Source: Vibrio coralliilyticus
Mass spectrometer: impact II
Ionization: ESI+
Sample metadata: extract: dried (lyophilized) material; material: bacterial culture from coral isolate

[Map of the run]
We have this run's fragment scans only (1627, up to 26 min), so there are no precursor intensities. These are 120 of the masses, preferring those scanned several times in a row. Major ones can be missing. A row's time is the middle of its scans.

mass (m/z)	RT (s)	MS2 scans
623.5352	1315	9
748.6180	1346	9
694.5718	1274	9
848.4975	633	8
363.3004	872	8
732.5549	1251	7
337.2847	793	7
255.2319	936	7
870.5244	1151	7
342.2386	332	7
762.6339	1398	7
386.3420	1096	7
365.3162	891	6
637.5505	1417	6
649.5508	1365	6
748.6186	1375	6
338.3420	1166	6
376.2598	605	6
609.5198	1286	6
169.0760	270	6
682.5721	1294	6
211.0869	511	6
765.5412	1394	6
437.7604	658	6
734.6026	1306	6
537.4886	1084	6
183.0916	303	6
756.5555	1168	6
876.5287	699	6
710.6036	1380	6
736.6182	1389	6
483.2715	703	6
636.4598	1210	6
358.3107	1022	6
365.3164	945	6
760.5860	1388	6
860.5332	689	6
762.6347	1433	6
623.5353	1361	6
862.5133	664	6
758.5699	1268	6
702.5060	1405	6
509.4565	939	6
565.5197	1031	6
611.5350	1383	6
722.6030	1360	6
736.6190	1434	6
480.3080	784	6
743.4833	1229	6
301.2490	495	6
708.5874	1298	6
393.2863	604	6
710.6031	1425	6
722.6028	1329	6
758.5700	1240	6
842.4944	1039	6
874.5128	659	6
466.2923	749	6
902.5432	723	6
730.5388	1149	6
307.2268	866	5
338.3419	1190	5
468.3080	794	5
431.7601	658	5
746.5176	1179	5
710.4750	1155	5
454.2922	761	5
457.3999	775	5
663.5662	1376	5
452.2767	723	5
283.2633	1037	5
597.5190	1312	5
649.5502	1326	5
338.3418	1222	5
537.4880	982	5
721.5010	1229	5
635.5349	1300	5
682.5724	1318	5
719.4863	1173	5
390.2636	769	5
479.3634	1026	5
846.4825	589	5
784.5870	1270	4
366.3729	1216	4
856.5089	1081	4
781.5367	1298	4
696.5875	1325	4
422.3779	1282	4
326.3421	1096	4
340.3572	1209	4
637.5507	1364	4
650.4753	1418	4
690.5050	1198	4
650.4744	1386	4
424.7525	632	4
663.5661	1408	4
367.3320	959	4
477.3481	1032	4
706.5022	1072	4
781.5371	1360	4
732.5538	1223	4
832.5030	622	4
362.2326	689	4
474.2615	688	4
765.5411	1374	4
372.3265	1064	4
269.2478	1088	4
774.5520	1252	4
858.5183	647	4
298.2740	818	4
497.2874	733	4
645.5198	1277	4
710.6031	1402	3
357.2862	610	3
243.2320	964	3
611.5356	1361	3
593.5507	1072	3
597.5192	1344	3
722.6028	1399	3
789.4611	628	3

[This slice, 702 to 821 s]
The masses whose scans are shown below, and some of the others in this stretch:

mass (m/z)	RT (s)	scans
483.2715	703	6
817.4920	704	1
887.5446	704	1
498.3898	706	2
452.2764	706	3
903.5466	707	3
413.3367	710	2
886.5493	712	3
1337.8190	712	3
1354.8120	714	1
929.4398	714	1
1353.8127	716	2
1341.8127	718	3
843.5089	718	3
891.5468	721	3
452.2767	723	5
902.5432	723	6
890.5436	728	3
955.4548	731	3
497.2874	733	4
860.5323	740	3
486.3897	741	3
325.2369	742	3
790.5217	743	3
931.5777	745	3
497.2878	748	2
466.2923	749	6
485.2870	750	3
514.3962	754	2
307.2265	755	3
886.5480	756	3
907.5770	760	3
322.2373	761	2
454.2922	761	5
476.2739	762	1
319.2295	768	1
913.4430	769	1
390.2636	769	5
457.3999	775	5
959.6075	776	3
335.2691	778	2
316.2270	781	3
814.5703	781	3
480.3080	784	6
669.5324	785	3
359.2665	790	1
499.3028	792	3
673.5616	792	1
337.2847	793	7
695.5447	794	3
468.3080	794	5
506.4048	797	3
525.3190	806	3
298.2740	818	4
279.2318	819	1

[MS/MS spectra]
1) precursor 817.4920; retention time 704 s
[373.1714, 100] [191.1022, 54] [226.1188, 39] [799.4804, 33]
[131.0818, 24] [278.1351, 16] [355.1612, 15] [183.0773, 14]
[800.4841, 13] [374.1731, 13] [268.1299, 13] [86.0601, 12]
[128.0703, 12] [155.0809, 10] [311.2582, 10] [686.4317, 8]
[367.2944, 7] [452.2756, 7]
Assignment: Mass differences fit H2O to 799.4804. Fragments with one fitting formula: 131.0818 C5H11N2O2+, 86.0601 C4H8NO+. No confident formula. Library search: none.

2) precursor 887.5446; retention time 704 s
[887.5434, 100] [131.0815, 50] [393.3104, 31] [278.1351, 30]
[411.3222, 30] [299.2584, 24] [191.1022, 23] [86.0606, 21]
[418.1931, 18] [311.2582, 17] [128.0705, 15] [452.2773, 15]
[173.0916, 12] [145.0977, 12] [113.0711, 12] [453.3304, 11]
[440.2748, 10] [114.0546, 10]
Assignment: Tentative composition C41H75N8O13+. This ion alone may not settle the call. Estimated probability 0.72.
Peaks: m/z 86.0606 C4H8NO+ | m/z 113.0711 C5H9N2O+ | m/z 114.0546 C5H8NO2+ | m/z 128.0705 C6H10NO2+ | m/z 131.0815 C5H11N2O2+ | m/z 145.0977 C6H13N2O2+ | m/z 173.0916 C7H13N2O3+ | m/z 191.1022 C7H15N2O4+ | m/z 299.2584 C18H35O3+ | m/z 311.2582 C19H35O3+ | m/z 393.3104 C23H41N2O3+ | m/z 440.2748 C22H38N3O6+ | m/z 887.5434 C41H75N8O13+ precursor

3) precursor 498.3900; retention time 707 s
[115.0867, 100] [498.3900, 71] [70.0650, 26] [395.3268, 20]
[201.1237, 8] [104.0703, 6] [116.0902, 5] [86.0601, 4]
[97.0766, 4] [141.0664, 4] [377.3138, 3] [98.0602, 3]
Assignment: Formula candidates: C27H52N3O5+, score 0.66. Top candidate: [M+H]+ of C27H51N3O5. Assuming C27H52N3O5+: assigned ions: 395.3268 C23H43N2O3+, 201.1237 C9H17N2O3+, 115.0867 C5H11N2O+, 104.0703 C4H10NO2+, 86.0601 C4H8NO+, 70.0650 C4H8N+. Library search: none.

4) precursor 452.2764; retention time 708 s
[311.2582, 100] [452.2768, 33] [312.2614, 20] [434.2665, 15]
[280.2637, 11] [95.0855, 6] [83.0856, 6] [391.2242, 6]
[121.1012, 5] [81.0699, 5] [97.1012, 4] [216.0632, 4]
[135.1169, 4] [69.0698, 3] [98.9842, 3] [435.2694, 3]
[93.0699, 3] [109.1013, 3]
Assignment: Level 3: LPE 16:1 | C21H42NO7P | [M+H]+.
Peaks: m/z 81.0699 C6H9+ | m/z 83.0856 C6H11+ | m/z 95.0855 C7H11+ | m/z 97.1012 C7H13+ | m/z 121.1012 C9H13+ | m/z 280.2637 C18H34NO+ loss of C3H9O6P | m/z 311.2582 C19H35O3+ loss of C2H8NO4P | m/z 391.2242 C19H36O6P+ loss of C2H7NO | m/z 434.2665 C21H41NO6P+ loss of H2O | m/z 452.2768 C21H43NO7P+ precursor

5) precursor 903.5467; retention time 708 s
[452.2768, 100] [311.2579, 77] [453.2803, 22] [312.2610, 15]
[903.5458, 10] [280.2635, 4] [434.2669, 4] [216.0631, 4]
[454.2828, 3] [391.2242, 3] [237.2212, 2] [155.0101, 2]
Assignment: Comes out with scan 4, and the two masses fit one molecule, C21H42NO7P, as [M+H]+ there and [2M+H]+ here. The ion is then C42H85N2O14P2+.
Peaks: m/z 280.2635 C18H34NO+ | m/z 311.2579 C19H35O3+ | m/z 434.2669 C21H41NO6P+ | m/z 452.2768 C21H43NO7P+ | m/z 903.5458 C42H85N2O14P2+ precursor

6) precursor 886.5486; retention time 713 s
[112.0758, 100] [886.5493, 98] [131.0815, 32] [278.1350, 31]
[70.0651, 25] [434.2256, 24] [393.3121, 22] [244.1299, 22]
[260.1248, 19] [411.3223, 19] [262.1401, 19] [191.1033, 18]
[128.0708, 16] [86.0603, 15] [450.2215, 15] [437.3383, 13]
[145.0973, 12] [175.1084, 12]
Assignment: Fragments with one fitting formula: 145.0973 C6H13N2O2+, 131.0815 C5H11N2O2+, 128.0708 C6H10NO2+, 112.0758 C6H10NO+, 86.0603 C4H8NO+, 70.0651 C4H8N+. Often a marker: 70.0651 (proline immonium); isomers are possible. No confident formula. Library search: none.

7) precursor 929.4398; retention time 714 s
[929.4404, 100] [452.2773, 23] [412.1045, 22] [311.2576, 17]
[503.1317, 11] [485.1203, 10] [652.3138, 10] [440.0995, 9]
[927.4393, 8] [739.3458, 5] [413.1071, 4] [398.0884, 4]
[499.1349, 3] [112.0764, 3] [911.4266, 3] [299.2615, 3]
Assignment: Mass differences fit H2O to 911.4266. Fragments with one fitting formula: 112.0764 C6H10NO+. No confident formula. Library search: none.

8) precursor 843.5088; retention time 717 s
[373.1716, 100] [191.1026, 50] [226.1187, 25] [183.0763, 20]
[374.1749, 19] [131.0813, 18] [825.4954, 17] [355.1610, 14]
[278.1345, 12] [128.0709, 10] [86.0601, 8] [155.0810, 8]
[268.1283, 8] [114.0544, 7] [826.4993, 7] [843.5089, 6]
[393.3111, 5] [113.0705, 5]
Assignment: Fragments with one fitting formula: 131.0813 C5H11N2O2+, 128.0709 C6H10NO2+, 114.0544 C5H8NO2+, 113.0705 C5H9N2O+, 86.0601 C4H8NO+. No confident formula. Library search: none.

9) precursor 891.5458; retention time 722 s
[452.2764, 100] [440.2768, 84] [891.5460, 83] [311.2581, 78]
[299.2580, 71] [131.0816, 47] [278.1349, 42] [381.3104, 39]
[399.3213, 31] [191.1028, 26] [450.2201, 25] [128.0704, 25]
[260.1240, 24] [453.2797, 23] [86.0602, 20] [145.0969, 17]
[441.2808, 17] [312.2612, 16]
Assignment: Tentative composition C41H76N7O14+. What was isolated is the M+1 isotope of that ion. Estimated probability 0.66.

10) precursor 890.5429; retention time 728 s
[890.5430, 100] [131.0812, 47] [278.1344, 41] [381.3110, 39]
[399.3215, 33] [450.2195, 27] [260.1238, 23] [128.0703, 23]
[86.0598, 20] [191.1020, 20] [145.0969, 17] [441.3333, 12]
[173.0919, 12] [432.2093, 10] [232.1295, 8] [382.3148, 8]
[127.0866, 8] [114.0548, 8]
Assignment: Likely formula C41H75N7O14 ([M+H]+, ion C41H76N7O14+). Estimated probability 0.75.
Structure candidates for C41H75N7O14 [M+H]+, most likely first: CCCCCCCCCCCCCCC(O)CC(=O)NC(CCCN(O)C(C)=O)C(=O)NC(CCCN(O)C(C)=O)C(=O)NC(CO)C(=O)NC(CCCN(O)C(C)=O)C(=O)O (in silico): 14% | none of these: 86%
Peaks: m/z 86.0598 C4H8NO+ | m/z 114.0548 C5H8NO2+ | m/z 127.0866 C6H11N2O+ | m/z 128.0703 C6H10NO2+ | m/z 131.0812 C5H11N2O2+ | m/z 145.0969 C6H13N2O2+ | m/z 173.0919 C7H13N2O3+ | m/z 191.1020 C7H15N2O4+ | m/z 260.1238 C10H18N3O5+ | m/z 278.1344 C10H20N3O6+ | m/z 381.3110 C22H41N2O3+ | m/z 890.5430 C41H76N7O14+ precursor

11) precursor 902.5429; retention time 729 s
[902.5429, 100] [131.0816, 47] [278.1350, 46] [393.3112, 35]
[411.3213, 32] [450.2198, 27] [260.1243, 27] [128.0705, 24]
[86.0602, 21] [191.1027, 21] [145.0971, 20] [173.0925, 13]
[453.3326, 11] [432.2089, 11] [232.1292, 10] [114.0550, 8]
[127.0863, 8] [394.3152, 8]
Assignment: Likely formula C42H75N7O14 ([M+H]+, ion C42H76N7O14+). Estimated probability 0.71.
Structure candidates for C42H75N7O14 [M+H]+, most likely first: CCCCCCC=CCCCCCCCC(O)CC(=O)NC(CCCN(O)C(C)=O)C(=O)NC(CCCN(O)C(C)=O)C(=O)NC(CO)C(=O)NC(CCCN(O)C(C)=O)C(=O)O (in silico): 11% | none of these: 89%
Peaks: m/z 86.0602 C4H8NO+ | m/z 114.0550 C5H8NO2+ | m/z 127.0863 C6H11N2O+ | m/z 128.0705 C6H10NO2+ | m/z 131.0816 C5H11N2O2+ | m/z 145.0971 C6H13N2O2+ | m/z 173.0925 C7H13N2O3+ | m/z 191.1027 C7H15N2O4+ | m/z 232.1292 C9H18N3O4+ | m/z 260.1243 C10H18N3O5+ | m/z 393.3112 C23H41N2O3+ | m/z 411.3213 C23H43N2O4+ | m/z 902.5429 C42H76N7O14+ precursor

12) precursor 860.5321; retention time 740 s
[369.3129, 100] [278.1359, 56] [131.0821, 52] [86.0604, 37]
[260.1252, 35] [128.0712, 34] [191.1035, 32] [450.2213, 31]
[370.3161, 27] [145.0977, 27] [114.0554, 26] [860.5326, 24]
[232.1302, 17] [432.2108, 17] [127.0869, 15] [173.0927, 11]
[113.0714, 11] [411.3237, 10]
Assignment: Tentative composition C40H74N7O13+. Estimated probability 0.85.
Peaks: m/z 86.0604 C4H8NO+ | m/z 113.0714 C5H9N2O+ | m/z 114.0554 C5H8NO2+ | m/z 127.0869 C6H11N2O+ | m/z 128.0712 C6H10NO2+ | m/z 131.0821 C5H11N2O2+ | m/z 145.0977 C6H13N2O2+ | m/z 173.0927 C7H13N2O3+ | m/z 369.3129 C21H41N2O3+ | m/z 860.5326 C40H74N7O13+ precursor

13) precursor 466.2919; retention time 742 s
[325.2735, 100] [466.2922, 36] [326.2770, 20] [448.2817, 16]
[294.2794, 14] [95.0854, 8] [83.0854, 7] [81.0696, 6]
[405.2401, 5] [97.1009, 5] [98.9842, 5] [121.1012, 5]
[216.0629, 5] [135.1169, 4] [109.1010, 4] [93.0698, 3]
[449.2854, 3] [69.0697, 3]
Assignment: lysophosphatidylethanolamine; LPE 17:1; C22H44NO7P; [M+H]+.
Peaks: m/z 81.0696 C6H9+ | m/z 83.0854 C6H11+ | m/z 95.0854 C7H11+ | m/z 97.1009 C7H13+ | m/z 98.9842 H4O4P+ | m/z 121.1012 C9H13+ | m/z 135.1169 C10H15+ | m/z 216.0629 C5H15NO6P+ | m/z 294.2794 C19H36NO+ loss of C3H9O6P | m/z 325.2735 C20H37O3+ loss of C2H8NO4P | m/z 405.2401 C20H38O6P+ loss of C2H7NO | m/z 448.2817 C22H43NO6P+ loss of H2O | m/z 466.2922 C22H45NO7P+ precursor

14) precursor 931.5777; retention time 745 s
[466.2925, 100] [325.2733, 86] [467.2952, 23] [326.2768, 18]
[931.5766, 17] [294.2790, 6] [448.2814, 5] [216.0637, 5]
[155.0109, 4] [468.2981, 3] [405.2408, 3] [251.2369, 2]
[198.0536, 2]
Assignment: Elutes with scan 13, and together they fit one molecule, C22H44NO7P, as [M+H]+ there and [2M+H]+ here. That would make the ion C44H89N2O14P2+.
Peaks: m/z 216.0637 C5H15NO6P+ | m/z 294.2790 C19H36NO+ | m/z 325.2733 C20H37O3+ | m/z 448.2814 C22H43NO6P+ | m/z 466.2925 C22H45NO7P+ | m/z 931.5766 C44H89N2O14P2+ precursor

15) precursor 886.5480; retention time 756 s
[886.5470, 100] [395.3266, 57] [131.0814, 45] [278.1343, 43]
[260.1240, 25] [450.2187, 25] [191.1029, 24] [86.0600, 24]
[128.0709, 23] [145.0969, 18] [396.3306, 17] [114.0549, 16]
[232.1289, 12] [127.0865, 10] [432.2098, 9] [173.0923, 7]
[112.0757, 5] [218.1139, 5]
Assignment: Fragments with one fitting formula: 173.0923 C7H13N2O3+, 145.0969 C6H13N2O2+, 131.0814 C5H11N2O2+, 128.0709 C6H10NO2+, 127.0865 C6H11N2O+, 114.0549 C5H8NO2+, 112.0757 C6H10NO+, 86.0600 C4H8NO+. No confident formula. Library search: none.

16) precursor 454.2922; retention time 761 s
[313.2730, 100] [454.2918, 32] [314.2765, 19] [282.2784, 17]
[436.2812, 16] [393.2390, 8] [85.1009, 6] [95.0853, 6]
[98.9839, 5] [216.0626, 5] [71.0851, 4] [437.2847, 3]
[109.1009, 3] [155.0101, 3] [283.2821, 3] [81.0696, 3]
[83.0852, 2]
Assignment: Level 3: LPE 16:0 | C21H44NO7P | [M+H]+.
Peaks: m/z 85.1009 C6H13+ | m/z 95.0853 C7H11+ | m/z 98.9839 H4O4P+ | m/z 216.0626 C5H15NO6P+ | m/z 282.2784 C18H36NO+ loss of C3H9O6P | m/z 313.2730 C19H37O3+ loss of C2H8NO4P | m/z 393.2390 C19H38O6P+ loss of C2H7NO | m/z 436.2812 C21H43NO6P+ loss of H2O | m/z 454.2918 C21H45NO7P+ precursor

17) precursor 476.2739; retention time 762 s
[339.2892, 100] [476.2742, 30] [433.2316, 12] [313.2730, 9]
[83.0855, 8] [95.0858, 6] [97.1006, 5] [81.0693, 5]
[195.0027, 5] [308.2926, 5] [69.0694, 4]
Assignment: Appears at about the same time as scan 16, and the two masses fit one molecule, C21H44NO7P, as [M+H]+ there and [M+Na]+ here. That would make the ion C21H44NNaO7P+.

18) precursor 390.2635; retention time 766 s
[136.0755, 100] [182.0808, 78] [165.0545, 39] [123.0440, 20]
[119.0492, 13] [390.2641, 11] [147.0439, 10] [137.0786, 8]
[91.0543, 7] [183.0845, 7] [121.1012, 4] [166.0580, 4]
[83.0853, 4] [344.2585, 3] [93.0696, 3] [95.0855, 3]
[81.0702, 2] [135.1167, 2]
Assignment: Tentatively the lipid FA 14:1 amide of tyrosine (C23H35NO4, [M+H]+). Estimated probability 0.66.
Peaks: m/z 91.0543 C7H7+ | m/z 119.0492 C8H7O+ | m/z 121.1012 C9H13+ | m/z 123.0440 C7H7O2+ | m/z 136.0755 C8H10NO+ | m/z 147.0439 C9H7O2+ | m/z 165.0545 C9H9O3+ | m/z 182.0808 C9H12NO3+ | m/z 390.2641 C23H36NO4+ precursor

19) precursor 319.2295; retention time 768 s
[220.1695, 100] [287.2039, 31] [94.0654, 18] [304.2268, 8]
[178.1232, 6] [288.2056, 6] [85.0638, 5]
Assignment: Mass differences fit CH4O to 287.2039. Fragments with one fitting formula: 94.0654 C6H8N+. No confident formula. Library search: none.

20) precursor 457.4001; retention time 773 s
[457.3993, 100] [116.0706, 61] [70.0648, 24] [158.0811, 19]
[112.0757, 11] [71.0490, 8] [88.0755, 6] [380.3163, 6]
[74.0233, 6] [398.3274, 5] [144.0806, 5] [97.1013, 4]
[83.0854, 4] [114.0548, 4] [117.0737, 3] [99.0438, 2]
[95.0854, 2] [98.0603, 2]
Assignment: Formula candidates: C26H53N2O4+, score 0.60. Top candidate: [M+H]+ of C26H52N2O4. Assuming C26H53N2O4+: fragment formulas: 398.3274 C23H44NO4+, 380.3163 C23H42NO3+, 158.0811 C7H12NO3+, 144.0806 C10H10N+, 116.0706 C5H10NO2+, 114.0548 C5H8NO2+, 112.0757 C6H10NO+, 99.0438 C5H7O2+, 97.1013 C7H13+, 88.0755 C4H10NO+, 83.0854 C6H11+, 74.0233 C2H4NO2+, 71.0490 C4H7O+, 70.0648 C4H8N+. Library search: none.

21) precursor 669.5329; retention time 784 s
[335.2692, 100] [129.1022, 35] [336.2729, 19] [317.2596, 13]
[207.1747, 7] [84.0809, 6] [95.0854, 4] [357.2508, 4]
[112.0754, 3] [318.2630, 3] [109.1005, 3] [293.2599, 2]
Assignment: Tentative composition C40H69N4O4+. Estimated probability 0.74. Class: Carboxylic acids and derivatives.
Peaks: m/z 84.0809 C5H10N+ | m/z 95.0854 C7H11+ | m/z 129.1022 C6H13N2O+ | m/z 207.1747 C14H23O+ | m/z 317.2596 C20H33N2O+ | m/z 335.2692 C20H35N2O2+ | m/z 357.2508 C17H33N4O4+

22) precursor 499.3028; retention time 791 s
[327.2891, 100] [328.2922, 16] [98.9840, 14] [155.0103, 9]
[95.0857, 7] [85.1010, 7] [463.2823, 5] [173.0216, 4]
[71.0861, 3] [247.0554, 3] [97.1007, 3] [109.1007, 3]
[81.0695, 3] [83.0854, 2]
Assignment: Tentatively the lipid LPG 17:0 (C23H47O9P, [M+H]+). Estimated probability 0.96.
Peaks: m/z 85.1010 C6H13+ | m/z 95.0857 C7H11+ | m/z 98.9840 H4O4P+ | m/z 155.0103 C3H8O5P+ | m/z 327.2891 C20H39O3+ loss of C3H9O6P | m/z 463.2823 C23H44O7P+ loss of 2 H2O

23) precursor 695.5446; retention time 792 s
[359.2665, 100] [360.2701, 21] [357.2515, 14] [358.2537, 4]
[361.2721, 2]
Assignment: Tentative composition C40H72N4NaO4+. Estimated probability 0.69.
Peaks: m/z 357.2515 C20H34N2NaO2+

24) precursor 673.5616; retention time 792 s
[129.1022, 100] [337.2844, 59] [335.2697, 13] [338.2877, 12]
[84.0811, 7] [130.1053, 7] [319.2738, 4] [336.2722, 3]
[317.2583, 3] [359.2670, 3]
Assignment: Tentative composition C40H73N4O4+. Estimated probability 0.74. Class: Carboxylic acids and derivatives.
Peaks: m/z 84.0811 C5H10N+ | m/z 129.1022 C6H13N2O+ | m/z 335.2697 C20H35N2O2+ | m/z 337.2844 C20H37N2O2+

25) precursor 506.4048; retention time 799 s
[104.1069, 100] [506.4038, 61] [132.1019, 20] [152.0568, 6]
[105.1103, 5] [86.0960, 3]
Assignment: Fragments with one fitting formula: 132.1019 C6H14NO2+, 104.1069 C5H14NO+. Often a marker: 104.1069 (choline); isomers are possible. Formula candidates: C27H56NO7+, score 0.76. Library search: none.

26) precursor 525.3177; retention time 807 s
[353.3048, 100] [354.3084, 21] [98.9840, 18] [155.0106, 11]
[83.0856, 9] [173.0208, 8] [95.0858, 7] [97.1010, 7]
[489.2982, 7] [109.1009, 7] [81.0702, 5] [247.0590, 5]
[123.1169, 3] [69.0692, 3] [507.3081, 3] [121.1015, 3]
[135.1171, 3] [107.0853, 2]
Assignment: Likely formula C25H49O9P ([M+H]+, ion C25H50O9P+). Estimated probability 0.97. Class: Glycerophospholipids.
Peaks: m/z 81.0702 C6H9+ | m/z 83.0856 C6H11+ | m/z 95.0858 C7H11+ | m/z 97.1010 C7H13+ | m/z 98.9840 H4O4P+ | m/z 109.1009 C8H13+ | m/z 155.0106 C3H8O5P+ | m/z 173.0208 C3H10O6P+ | m/z 353.3048 C22H41O3+ loss of C3H9O6P | m/z 489.2982 C25H46O7P+ loss of 2 H2O

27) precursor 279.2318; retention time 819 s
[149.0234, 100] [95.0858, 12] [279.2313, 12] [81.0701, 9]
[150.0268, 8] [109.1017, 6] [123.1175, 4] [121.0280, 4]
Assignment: Ion formula C18H31O2+; adduct and structure open. Much of the strong signal is not assigned to this ion.

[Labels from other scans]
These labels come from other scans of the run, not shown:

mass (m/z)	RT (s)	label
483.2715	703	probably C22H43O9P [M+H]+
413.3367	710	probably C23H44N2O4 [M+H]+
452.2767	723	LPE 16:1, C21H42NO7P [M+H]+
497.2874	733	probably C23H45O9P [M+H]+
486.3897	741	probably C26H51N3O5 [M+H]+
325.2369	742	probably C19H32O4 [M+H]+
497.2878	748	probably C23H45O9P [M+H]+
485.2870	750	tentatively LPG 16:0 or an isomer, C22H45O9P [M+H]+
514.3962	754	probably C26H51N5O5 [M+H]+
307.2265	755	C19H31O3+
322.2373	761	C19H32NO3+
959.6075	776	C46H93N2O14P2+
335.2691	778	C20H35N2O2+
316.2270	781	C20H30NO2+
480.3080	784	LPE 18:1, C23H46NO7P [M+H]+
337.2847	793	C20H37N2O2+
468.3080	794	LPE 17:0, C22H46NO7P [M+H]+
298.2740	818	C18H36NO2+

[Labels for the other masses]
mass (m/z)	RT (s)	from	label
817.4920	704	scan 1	not assigned
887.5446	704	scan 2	tentatively C41H75N8O13+
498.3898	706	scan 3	not assigned
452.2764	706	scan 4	LPE 16:1, C21H42NO7P [M+H]+
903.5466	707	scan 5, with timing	probably [2M+H]+ of the molecule that gives 452.2764 (LPE 16:1)
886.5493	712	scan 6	not assigned
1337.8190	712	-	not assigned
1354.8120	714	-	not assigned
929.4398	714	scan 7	not assigned
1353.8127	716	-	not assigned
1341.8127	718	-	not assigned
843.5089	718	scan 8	not assigned
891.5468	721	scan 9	perhaps an isotope peak of C41H76N7O14+
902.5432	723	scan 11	probably C42H75N7O14 [M+H]+
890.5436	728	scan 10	probably C41H75N7O14 [M+H]+
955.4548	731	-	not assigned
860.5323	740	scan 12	tentatively C40H74N7O13+
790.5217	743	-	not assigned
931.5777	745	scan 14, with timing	probably [2M+H]+ of the molecule that gives 466.2923 (LPE 17:1)
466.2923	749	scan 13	LPE 17:1, C22H44NO7P [M+H]+
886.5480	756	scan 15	not assigned
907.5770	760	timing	probably [2M+H]+ of the molecule that gives 454.2922 (LPE 16:0)
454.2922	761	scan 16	LPE 16:0, C21H44NO7P [M+H]+
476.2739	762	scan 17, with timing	probably [M+Na]+ of the molecule that gives 454.2922 (LPE 16:0)
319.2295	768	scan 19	not assigned
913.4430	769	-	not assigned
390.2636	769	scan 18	tentatively FA 14:1 amide of tyrosine, C23H35NO4 [M+H]+
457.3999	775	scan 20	not assigned
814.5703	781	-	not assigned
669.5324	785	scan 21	tentatively C40H69N4O4+
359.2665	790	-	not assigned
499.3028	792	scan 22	tentatively LPG 17:0, C23H47O9P [M+H]+
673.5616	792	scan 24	tentatively C40H73N4O4+
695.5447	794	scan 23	tentatively C40H72N4NaO4+
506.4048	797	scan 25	not assigned
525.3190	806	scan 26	probably C25H49O9P [M+H]+
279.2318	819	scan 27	probably C18H31O2+ (the spectrum may be mixed)

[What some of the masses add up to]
- At 706 s, 2 masses probably come from one molecule, LPE 16:1 (C21H42NO7P): 452.2764 [M+H]+ and 903.5466 [2M+H]+.
- At 749 s, 2 masses probably come from one molecule, LPE 17:1 (C22H44NO7P): 466.2923 [M+H]+ and 931.5777 [2M+H]+.
- At 761 s, 3 masses probably come from one molecule, LPE 16:0 (C21H44NO7P): 454.2922 [M+H]+, 476.2739 [M+Na]+ and 907.5770 [2M+H]+.